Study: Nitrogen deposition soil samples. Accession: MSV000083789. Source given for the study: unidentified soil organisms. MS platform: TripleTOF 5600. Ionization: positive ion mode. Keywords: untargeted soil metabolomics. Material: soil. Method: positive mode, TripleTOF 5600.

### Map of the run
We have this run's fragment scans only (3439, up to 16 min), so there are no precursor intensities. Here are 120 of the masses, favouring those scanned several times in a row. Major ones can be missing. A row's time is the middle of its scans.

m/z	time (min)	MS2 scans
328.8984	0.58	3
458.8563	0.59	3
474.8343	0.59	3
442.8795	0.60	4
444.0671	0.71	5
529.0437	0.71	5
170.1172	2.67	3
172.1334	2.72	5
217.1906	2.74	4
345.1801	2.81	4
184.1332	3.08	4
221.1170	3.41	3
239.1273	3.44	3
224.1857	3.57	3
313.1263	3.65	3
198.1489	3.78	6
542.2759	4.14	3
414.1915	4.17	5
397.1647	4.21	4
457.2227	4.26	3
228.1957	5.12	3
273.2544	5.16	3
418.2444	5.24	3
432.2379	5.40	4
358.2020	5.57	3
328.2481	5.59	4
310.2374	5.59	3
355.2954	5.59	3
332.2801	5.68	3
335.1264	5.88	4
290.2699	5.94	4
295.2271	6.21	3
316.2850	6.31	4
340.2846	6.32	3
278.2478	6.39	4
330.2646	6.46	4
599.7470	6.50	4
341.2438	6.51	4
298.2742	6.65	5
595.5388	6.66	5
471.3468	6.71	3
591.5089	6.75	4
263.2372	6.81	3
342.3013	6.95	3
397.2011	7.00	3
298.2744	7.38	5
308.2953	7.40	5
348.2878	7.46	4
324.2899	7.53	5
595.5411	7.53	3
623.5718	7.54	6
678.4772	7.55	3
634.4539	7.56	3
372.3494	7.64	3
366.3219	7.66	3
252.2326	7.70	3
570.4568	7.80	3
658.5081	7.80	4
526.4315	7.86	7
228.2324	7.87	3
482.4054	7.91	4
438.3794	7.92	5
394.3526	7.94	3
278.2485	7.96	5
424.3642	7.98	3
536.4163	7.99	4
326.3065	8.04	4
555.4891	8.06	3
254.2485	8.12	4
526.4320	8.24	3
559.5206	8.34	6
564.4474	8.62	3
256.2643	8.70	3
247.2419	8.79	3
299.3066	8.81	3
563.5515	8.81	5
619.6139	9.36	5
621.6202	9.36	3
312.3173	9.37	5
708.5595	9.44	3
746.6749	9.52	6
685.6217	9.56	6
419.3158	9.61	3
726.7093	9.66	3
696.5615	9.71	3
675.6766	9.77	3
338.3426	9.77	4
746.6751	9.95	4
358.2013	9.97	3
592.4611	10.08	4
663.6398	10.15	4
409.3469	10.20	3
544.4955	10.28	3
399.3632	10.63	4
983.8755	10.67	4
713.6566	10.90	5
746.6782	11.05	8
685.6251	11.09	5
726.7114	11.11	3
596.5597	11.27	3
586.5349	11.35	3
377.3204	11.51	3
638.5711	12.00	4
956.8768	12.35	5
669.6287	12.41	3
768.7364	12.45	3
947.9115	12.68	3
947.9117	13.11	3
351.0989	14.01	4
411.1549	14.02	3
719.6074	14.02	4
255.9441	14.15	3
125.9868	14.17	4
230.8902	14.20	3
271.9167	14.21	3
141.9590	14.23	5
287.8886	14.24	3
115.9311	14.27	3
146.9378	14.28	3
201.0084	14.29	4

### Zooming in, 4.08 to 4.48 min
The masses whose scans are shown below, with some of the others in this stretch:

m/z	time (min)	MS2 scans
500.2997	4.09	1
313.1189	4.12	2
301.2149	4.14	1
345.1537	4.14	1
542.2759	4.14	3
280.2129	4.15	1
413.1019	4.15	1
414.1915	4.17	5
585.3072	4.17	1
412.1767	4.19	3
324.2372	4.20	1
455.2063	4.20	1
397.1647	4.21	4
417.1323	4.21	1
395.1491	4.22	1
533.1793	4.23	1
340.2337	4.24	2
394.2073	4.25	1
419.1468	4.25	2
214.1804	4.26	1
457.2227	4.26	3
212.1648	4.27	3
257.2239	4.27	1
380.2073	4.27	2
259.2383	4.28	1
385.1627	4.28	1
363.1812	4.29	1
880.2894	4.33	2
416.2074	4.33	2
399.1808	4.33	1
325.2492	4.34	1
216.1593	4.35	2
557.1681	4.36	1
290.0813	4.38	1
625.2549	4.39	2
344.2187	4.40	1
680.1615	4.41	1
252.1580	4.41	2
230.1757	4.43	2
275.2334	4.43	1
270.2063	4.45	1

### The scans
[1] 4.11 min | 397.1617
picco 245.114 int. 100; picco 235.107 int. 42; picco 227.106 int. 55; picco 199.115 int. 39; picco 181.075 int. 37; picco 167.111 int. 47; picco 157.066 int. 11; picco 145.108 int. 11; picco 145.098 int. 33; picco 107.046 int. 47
Losses from the precursor: C6H10O5 to 235.107. Fragments with one fitting formula: 145.108 C5H13N4O+. Formula: undetermined. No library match.

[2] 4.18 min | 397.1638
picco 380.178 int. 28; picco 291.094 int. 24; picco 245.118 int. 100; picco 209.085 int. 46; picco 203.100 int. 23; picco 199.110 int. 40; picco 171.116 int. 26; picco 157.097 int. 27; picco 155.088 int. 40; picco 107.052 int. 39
Ion formula C23H25O6+; adduct and structure open. This scan alone may not settle the call. Some main peaks are unassigned, so the spectrum may be mixed.

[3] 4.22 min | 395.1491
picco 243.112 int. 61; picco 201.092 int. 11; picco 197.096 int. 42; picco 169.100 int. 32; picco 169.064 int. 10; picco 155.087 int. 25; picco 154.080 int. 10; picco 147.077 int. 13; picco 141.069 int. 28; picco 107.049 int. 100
Ion formula probably C23H23O6+. This ion alone may not settle the call.
Peaks:
201.092 C13H13O2+
197.096 C14H13O+
169.100 C13H13+
169.064 C12H9O+
155.087 C12H11+
141.069 C11H9+
107.049 C7H7O+

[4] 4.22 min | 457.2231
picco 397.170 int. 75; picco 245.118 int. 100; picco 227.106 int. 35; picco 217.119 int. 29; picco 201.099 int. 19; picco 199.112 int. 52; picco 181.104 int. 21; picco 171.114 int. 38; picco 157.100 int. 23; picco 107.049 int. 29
Formula: undetermined. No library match.

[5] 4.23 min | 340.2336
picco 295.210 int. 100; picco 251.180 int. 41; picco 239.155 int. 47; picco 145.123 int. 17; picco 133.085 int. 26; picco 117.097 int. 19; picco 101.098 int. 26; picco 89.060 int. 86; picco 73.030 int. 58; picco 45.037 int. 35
Ion C15H34NO7+, likely [M+NH4]+ of C15H30O7; structure open.
Peaks:
295.210 C14H31O6+
145.123 C8H17O2+
133.085 C6H13O3+
89.060 C4H9O2+
73.030 C3H5O2+
Chance of each structure for C15H30O7 [M+NH4]+:
CCCCOCCOCCOCCOCCOCCOC=O (in silico), p=0.23
none of these, p=0.77

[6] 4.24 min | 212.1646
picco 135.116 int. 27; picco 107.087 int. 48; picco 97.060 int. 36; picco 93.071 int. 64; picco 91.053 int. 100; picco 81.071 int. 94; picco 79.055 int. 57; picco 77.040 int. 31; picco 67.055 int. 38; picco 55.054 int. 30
Ion formula C12H22NO2+; adduct and structure open.
Peaks:
135.116 C10H15+
107.087 C8H11+
93.071 C7H9+
91.053 C7H7+
81.071 C6H9+
79.055 C6H7+
77.040 C6H5+
67.055 C5H7+
55.054 C4H7+

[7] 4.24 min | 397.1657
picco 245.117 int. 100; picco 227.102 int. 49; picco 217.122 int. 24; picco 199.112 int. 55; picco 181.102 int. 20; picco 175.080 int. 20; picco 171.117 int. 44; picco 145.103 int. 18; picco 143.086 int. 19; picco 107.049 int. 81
Ion C23H25O6+, likely [M+H]+ of C23H24O6; structure open.
Peaks:
245.117 C15H17O3+
217.122 C14H17O2+
199.112 C14H15O+
181.102 C14H13+
171.117 C13H15+
145.103 C11H13+
143.086 C11H11+
107.049 C7H7O+
Chance of each structure for C23H24O6 [M+H]+:
C=C1CC(OC(=O)Cc2ccc(O)cc2)C2C(=C)C(=O)OC2C2C(C)C(=O)CC12, p=0.11
none of these, p=0.89

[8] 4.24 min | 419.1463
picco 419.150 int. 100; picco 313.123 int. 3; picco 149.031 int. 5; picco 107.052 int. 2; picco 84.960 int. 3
Comes out with scan 7, and the two masses fit one molecule, C23H24O6, as [M+H]+ there and [M+Na]+ here. The ion is then C23H24NaO6+.

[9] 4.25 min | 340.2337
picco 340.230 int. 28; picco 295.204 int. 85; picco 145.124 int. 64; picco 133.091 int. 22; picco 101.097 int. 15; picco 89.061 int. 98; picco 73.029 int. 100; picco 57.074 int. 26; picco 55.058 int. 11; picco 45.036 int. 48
Fragments with one fitting formula: 145.124 C8H17O2+, 89.061 C4H9O2+, 73.029 C3H5O2+. Formula: undetermined. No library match.

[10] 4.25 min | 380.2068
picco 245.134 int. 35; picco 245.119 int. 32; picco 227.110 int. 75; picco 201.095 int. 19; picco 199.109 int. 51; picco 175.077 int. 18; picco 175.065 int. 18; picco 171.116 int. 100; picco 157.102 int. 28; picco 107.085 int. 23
Ion C20H30NO6+, likely [M+NH4]+ of C20H26O6; structure open. Likely class: Prenol lipids.
Peaks:
245.134 C19H17+
245.119 C15H17O3+
175.077 C11H11O2+
171.116 C13H15+
157.102 C12H13+
107.085 C8H11+
Chance of each structure for C20H26O6 [M+NH4]+:
C=C1CC(OC(=O)CC(C)(C)O)C2C(=C)C(=O)OC2C2C(=C)C(O)CC12, p=0.14
Annuolide h, C=C1C(=O)OC2C1C(OC(=O)C(C)=CC)CC(C)(O)C1C(O)C=C(C)C21, p=0.10
C=C1C(=O)OC2C=C(C)C(O)CC=C(CO)CC(OC(=O)C(C)=CC)C12, p=0.07
C=C1C(=O)OC2C=C(C)C(O)CC(O)C(C)=CC(OC(=O)C(C)=CC)C12, p=0.05
none of these, p=0.64

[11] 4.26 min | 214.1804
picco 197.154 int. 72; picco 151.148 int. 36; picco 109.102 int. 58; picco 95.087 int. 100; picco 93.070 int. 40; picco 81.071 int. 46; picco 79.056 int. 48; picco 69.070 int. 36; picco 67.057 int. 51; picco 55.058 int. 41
Ion formula C12H24NO2+; adduct and structure open.
Peaks:
197.154 C12H21O2+
151.148 C11H19+
109.102 C8H13+
95.087 C7H11+
93.070 C7H9+
81.071 C6H9+
69.070 C5H9+

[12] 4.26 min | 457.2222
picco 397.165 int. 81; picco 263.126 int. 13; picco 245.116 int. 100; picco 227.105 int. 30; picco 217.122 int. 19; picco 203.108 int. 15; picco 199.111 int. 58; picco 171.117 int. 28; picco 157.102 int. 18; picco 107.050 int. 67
Ion formula probably C26H33O7+.
Peaks:
397.165 C23H25O6+
263.126 C15H19O4+
245.116 C15H17O3+
217.122 C14H17O2+
203.108 C13H15O2+
199.111 C14H15O+
171.117 C13H15+
157.102 C12H13+
107.050 C7H7O+

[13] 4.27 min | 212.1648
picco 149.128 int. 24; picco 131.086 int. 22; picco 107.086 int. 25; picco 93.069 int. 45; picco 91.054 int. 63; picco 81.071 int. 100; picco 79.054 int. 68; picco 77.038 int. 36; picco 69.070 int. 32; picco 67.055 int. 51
Ion formula C12H22NO2+; adduct and structure open.
Peaks:
131.086 C10H11+
107.086 C8H11+
93.069 C7H9+
91.054 C7H7+
81.071 C6H9+
79.054 C6H7+
77.038 C6H5+
69.070 C5H9+
67.055 C5H7+

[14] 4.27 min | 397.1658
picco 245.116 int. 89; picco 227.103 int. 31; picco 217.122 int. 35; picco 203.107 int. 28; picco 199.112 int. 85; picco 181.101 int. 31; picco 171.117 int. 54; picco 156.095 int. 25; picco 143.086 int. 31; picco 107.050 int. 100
Ion C23H25O6+, likely [M+H]+ of C23H24O6; structure open. Likely class: Prenol lipids.
Peaks:
245.116 C15H17O3+
217.122 C14H17O2+
203.107 C13H15O2+
199.112 C14H15O+
181.101 C14H13+
171.117 C13H15+
143.086 C11H11+
107.050 C7H7O+
Chance of each structure for C23H24O6 [M+H]+:
C=C1CC(OC(=O)Cc2ccc(O)cc2)C2C(=C)C(=O)OC2C2C(C)C(=O)CC12, p=0.11
none of these, p=0.89

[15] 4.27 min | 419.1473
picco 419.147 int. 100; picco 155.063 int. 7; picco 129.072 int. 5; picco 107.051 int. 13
Appears at about the same time as scan 7, and the two masses fit one molecule, C23H24O6, as [M+H]+ there and [M+Na]+ here. So this ion is probably C23H24NaO6+.

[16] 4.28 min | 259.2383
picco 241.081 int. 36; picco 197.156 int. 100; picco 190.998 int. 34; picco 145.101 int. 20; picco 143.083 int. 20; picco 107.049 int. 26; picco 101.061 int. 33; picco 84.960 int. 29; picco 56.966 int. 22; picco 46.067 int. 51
Formula: undetermined. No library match.

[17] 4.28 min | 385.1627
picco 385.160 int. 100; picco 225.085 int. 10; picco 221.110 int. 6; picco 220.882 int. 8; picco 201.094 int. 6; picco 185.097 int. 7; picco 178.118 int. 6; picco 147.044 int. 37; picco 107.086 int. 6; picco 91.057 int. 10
Elutes with scan 10, and together they fit one molecule, C20H26O6, as [M+NH4]+ there and [M+Na]+ here. The ion is then C20H26NaO6+.

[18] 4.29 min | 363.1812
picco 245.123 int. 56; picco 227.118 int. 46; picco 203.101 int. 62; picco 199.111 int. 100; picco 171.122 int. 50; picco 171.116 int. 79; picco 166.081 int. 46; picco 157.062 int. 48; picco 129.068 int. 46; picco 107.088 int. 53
Elutes with scan 10, and the two masses fit one molecule, C20H26O6, as [M+NH4]+ there and [M+H]+ here. So this ion is probably C20H27O6+.

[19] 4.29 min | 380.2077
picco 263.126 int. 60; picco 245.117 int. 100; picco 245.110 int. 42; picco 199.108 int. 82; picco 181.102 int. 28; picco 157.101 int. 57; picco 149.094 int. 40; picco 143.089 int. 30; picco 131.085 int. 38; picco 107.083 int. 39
Ion C20H30NO6+, likely [M+NH4]+ of C20H26O6; structure open.

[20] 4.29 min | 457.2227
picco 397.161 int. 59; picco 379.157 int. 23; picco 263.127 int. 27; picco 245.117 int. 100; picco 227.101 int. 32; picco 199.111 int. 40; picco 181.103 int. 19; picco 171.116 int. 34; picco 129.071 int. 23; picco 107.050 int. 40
Ion formula probably C26H33O7+.
Peaks:
379.157 C23H23O5+
263.127 C15H19O4+
245.117 C15H17O3+
199.111 C14H15O+
181.103 C14H13+
171.116 C13H15+
129.071 C10H9+
107.050 C7H7O+

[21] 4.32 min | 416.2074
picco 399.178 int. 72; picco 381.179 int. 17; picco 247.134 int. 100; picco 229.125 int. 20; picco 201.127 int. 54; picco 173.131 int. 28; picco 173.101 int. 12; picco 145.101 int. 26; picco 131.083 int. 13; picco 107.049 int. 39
Ion C23H30NO6+, likely [M+NH4]+ of C23H26O6; structure open.
Peaks:
399.178 C23H27O6+
247.134 C15H19O3+
229.125 C15H17O2+
201.127 C14H17O+
145.101 C11H13+
107.049 C7H7O+

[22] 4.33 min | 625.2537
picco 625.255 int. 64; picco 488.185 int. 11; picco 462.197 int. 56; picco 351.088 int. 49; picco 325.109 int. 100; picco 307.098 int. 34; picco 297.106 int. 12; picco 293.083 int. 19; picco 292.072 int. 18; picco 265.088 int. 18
Likely Grossamide or its isomer, COc1cc(C2Oc3c(OC)cc(C=CC(=O)NCCc4ccc(O)cc4)cc3C2C(=O)NCCc2ccc(O)cc2)ccc1O or a close isomer (C36H36N2O8, [M+H]+). Likely class: 2-arylbenzofuran flavonoids.
Peaks:
625.255 precursor
488.185 C32H26NO4+
351.088 C20H15O6+
325.109 C19H17O5+
307.098 C19H15O4+
297.106 C13H17N2O6+
293.083 C18H13O4+
265.088 C17H13O3+
Chance of each structure for C36H36N2O8 [M+H]+:
Grossamide or its isomer, COc1cc(C2Oc3c(OC)cc(C=CC(=O)NCCc4ccc(O)cc4)cc3C2C(=O)NCCc2ccc(O)cc2)ccc1O, p=0.35
COc1cc(C=C(C(=O)NCCc2ccc(O)cc2)C(=Cc2ccc(O)c(OC)c2)C(=O)NCCc2ccc(O)cc2)ccc1O, p=0.05
COc1cc(O)cc(C2Oc3c(OC)cc(C=CC(=O)NCCc4ccc(O)cc4)cc3C2C(=O)NCCc2ccc(O)cc2)c1, p=0.03
none of these, p=0.57

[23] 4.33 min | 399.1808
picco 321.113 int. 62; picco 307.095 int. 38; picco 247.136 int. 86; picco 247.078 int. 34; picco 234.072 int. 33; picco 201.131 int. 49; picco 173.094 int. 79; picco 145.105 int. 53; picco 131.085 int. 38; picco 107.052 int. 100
Comes out with scan 21, and together they fit one molecule, C23H26O6, as [M+NH4]+ there and [M+H]+ here. So this ion is probably C23H27O6+.

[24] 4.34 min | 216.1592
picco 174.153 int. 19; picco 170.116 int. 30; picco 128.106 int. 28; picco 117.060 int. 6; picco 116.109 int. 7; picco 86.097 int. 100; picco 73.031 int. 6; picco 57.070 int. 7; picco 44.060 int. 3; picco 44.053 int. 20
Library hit: Ethyl 3-(N-butylacetamido)propionate; C11H21NO3; [M+H]+; CCCCN(CCC(=O)OCC)C(C)=O.
Peaks:
116.109 C6H14NO+ from *N(CCCC)C(C)=O
86.097 C5H12N+

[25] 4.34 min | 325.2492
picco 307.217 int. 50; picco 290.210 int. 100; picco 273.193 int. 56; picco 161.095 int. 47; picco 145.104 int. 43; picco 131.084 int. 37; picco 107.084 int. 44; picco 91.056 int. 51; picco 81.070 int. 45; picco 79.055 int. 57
Fragments with one fitting formula: 81.070 C6H9+, 79.055 C6H7+. Formula: undetermined. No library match.

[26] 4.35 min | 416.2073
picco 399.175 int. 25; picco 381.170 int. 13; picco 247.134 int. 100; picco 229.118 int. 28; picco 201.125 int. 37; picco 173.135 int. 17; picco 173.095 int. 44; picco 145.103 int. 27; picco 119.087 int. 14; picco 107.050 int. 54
Ion C23H30NO6+, likely [M+NH4]+ of C23H26O6; structure open. Likely class: Prenol lipids.
Peaks:
381.170 C23H25O5+
247.134 C15H19O3+
173.095 C12H13O+
145.103 C11H13+
119.087 C9H11+
107.050 C7H7O+

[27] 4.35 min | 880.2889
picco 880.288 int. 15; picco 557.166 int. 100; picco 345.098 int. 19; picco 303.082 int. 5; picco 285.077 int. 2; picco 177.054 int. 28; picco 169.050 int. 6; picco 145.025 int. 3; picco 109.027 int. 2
Tentatively COc1cc(C=CC(=O)OCC2OC(COC(C)=O)(OC3OC(COC(C)=O)C(OC(C)=O)C(O)C3OC(C)=O)C(OC(=O)C=Cc3ccc(O)c(OC)c3)C2O)ccc1O or a related isomer (C40H46O21, [M+NH4]+). Likely class: Carboxylic acids and derivatives.
Peaks:
880.288 precursor
557.166 C28H29O12+
345.098 C18H17O7+
177.054 C10H9O3+
169.050 C8H9O4+

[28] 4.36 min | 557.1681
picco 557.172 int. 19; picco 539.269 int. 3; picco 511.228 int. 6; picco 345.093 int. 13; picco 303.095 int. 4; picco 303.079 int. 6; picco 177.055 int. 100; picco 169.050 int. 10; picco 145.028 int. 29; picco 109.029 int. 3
Ion formula C28H29O12+; adduct and structure open. Likely class: Cinnamic acids and derivatives.
Peaks:
557.172 precursor
345.093 C25H13O2+
177.055 C10H9O3+
169.050 C8H9O4+
145.028 C9H5O2+

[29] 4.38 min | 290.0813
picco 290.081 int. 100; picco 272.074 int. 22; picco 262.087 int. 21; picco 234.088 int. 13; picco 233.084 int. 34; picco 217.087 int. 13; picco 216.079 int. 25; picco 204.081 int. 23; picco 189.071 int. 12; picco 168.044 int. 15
Ion C18H12NO3+, likely [M+H]+ of C18H11NO3; structure open.
Peaks:
290.081 precursor
272.074 C18H10NO2+
262.087 C17H12NO2+
204.081 C15H10N+
189.071 C15H9+
168.044 C11H6NO+
Chance of each structure for C18H11NO3 [M+H]+:
O=C1C(=O)c2c([nH]c3ccccc23)C1=Cc1ccc(O)cc1, p=0.22
6-hydroxy-4-(1H-indol-3-yl)naphthalene-1,2-dione, O=C1C=C(c2c[nH]c3ccccc23)c2cc(O)ccc2C1=O, p=0.03
none of these, p=0.75

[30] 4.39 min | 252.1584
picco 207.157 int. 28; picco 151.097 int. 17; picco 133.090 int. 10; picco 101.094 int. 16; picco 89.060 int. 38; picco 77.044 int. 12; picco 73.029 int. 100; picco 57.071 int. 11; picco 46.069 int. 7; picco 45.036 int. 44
Ion C12H23NNaO3+, likely [M+Na]+ of C12H23NO3; structure open. This ion alone may not settle the call.
Peaks:
73.029 C3H5O2+
57.071 C4H9+

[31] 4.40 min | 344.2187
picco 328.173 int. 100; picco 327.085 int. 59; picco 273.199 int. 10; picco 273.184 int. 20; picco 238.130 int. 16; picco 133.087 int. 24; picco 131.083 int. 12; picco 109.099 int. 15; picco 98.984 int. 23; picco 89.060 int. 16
Fragments with one fitting formula: 89.060 C4H9O2+. Formula: undetermined. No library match.

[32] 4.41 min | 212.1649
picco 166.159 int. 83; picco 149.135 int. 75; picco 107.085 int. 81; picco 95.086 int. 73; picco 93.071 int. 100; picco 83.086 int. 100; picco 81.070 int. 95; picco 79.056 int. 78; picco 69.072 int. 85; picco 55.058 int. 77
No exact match. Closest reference: Dodecanedioic acid, O=C(O)CCCCCCCCCCC(=O)O ([M+H-H2O]+ 213.1485), shifted by -0.9840 (+HN -O). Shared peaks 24, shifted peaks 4. Ion formula C12H22NO2+. The formula is firmer than the structure.
Peaks:
166.159 C11H20N+
107.085 C8H11+
95.086 C7H11+
93.071 C7H9+
83.086 C6H11+
81.070 C6H9+

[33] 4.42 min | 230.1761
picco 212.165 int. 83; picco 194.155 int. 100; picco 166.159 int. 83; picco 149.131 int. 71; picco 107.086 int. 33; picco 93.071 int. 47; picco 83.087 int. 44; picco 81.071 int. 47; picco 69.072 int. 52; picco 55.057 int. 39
Appears at about the same time as scan 30, and the two masses fit one molecule, C12H23NO3, as [M+Na]+ there and [M+H]+ here. The ion is then C12H24NO3+.
Peaks:
212.165 C12H22NO2+
194.155 C12H20NO+
166.159 C11H20N+
107.086 C8H11+
93.071 C7H9+
83.087 C6H11+
81.071 C6H9+

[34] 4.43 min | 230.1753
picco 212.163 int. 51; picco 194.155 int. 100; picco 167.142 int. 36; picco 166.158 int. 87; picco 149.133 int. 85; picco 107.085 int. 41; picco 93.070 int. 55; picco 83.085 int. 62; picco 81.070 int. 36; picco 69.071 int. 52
Comes out with scan 30, and the two masses fit one molecule, C12H23NO3, as [M+Na]+ there and [M+H]+ here. So this ion is probably C12H24NO3+.
Peaks:
194.155 C12H20NO+
167.142 C11H19O+
149.133 C11H17+
107.085 C8H11+
93.070 C7H9+
83.085 C6H11+
81.070 C6H9+
69.071 C5H9+
Chance of each structure for C12H23NO3 [M+H]+:
12-amino-12-oxododecanoic acid, NC(=O)CCCCCCCCCCC(=O)O (in silico), p=0.20
none of these, p=0.80

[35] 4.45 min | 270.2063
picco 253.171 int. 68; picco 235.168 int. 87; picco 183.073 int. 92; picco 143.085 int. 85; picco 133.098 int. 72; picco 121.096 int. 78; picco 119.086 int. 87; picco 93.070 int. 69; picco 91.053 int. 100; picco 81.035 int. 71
Ion formula probably C15H28NO3+.

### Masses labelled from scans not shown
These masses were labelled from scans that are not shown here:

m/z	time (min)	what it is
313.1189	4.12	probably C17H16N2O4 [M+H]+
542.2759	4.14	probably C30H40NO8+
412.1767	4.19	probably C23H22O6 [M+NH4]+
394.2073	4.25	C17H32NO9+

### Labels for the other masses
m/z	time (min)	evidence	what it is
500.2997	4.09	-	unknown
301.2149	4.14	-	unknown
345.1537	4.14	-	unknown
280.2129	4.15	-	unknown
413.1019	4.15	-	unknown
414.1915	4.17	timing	probably [M+NH4]+ of the molecule that gives 397.1647 (C23H24O6)
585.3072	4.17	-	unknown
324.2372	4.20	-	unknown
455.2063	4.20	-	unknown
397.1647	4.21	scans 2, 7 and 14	probably C23H24O6 [M+H]+
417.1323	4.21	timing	probably [M+Na]+ of the molecule that gives 412.1767 (C23H22O6)
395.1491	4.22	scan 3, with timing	probably [M+H]+ of the molecule that gives 412.1767 (C23H22O6)
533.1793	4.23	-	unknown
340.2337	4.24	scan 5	probably C15H30O7 [M+NH4]+
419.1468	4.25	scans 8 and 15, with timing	probably [M+Na]+ of the molecule that gives 397.1647 (C23H24O6)
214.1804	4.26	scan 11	C12H24NO2+
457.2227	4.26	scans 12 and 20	tentatively C26H33O7+
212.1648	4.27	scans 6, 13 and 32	C12H22NO2+
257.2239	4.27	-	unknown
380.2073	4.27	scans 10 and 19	probably C20H26O6 [M+NH4]+
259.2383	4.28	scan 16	unknown
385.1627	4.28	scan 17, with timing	probably [M+Na]+ of the molecule that gives 380.2073 (C20H26O6)
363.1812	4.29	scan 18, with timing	probably [M+H]+ of the molecule that gives 380.2073 (C20H26O6)
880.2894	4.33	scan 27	tentatively COc1cc(C=CC(=O)OCC2OC(COC(C)=O)(OC3OC(COC(C)=O)C(OC(C)=O)C(O)C3OC(C)=O)C(OC(=O)C=Cc3ccc(O)c(OC)c3)C2O)ccc1O or an isomer, C40H46O21 [M+NH4]+
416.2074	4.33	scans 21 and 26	probably C23H26O6 [M+NH4]+
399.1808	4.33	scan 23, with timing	probably [M+H]+ of the molecule that gives 416.2074 (C23H26O6)
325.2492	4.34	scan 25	unknown
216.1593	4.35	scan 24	putatively Ethyl 3-(N-butylacetamido)propionate, C11H21NO3 [M+H]+
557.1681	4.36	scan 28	C28H29O12+
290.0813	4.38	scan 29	probably C18H11NO3 [M+H]+
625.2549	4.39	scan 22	likely Grossamide or its isomer, C36H36N2O8 [M+H]+
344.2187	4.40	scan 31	unknown
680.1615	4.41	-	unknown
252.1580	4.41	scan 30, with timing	probably [M+Na]+ of the molecule that gives 230.1757 (C12H23NO3)
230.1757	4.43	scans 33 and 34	probably C12H23NO3 [M+H]+
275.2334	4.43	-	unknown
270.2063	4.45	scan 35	tentatively C15H28NO3+

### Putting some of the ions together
- At 4.19 min, 3 masses probably come from one molecule, C23H22O6: 412.1767 [M+NH4]+, 395.1491 [M+H]+ and 417.1323 [M+Na]+.
- At 4.21 min, 3 masses probably come from one molecule, C23H24O6: 397.1647 [M+H]+, 419.1468 [M+Na]+ and 414.1915 [M+NH4]+.
- At 4.27 min, 3 masses probably come from one molecule, C20H26O6: 380.2073 [M+NH4]+, 363.1812 [M+H]+ and 385.1627 [M+Na]+.
- At 4.33 min, 2 masses probably come from one molecule, C23H26O6: 416.2074 [M+NH4]+ and 399.1808 [M+H]+.
- At 4.43 min, 2 masses probably come from one molecule, C12H23NO3: 230.1757 [M+H]+ and 252.1580 [M+Na]+.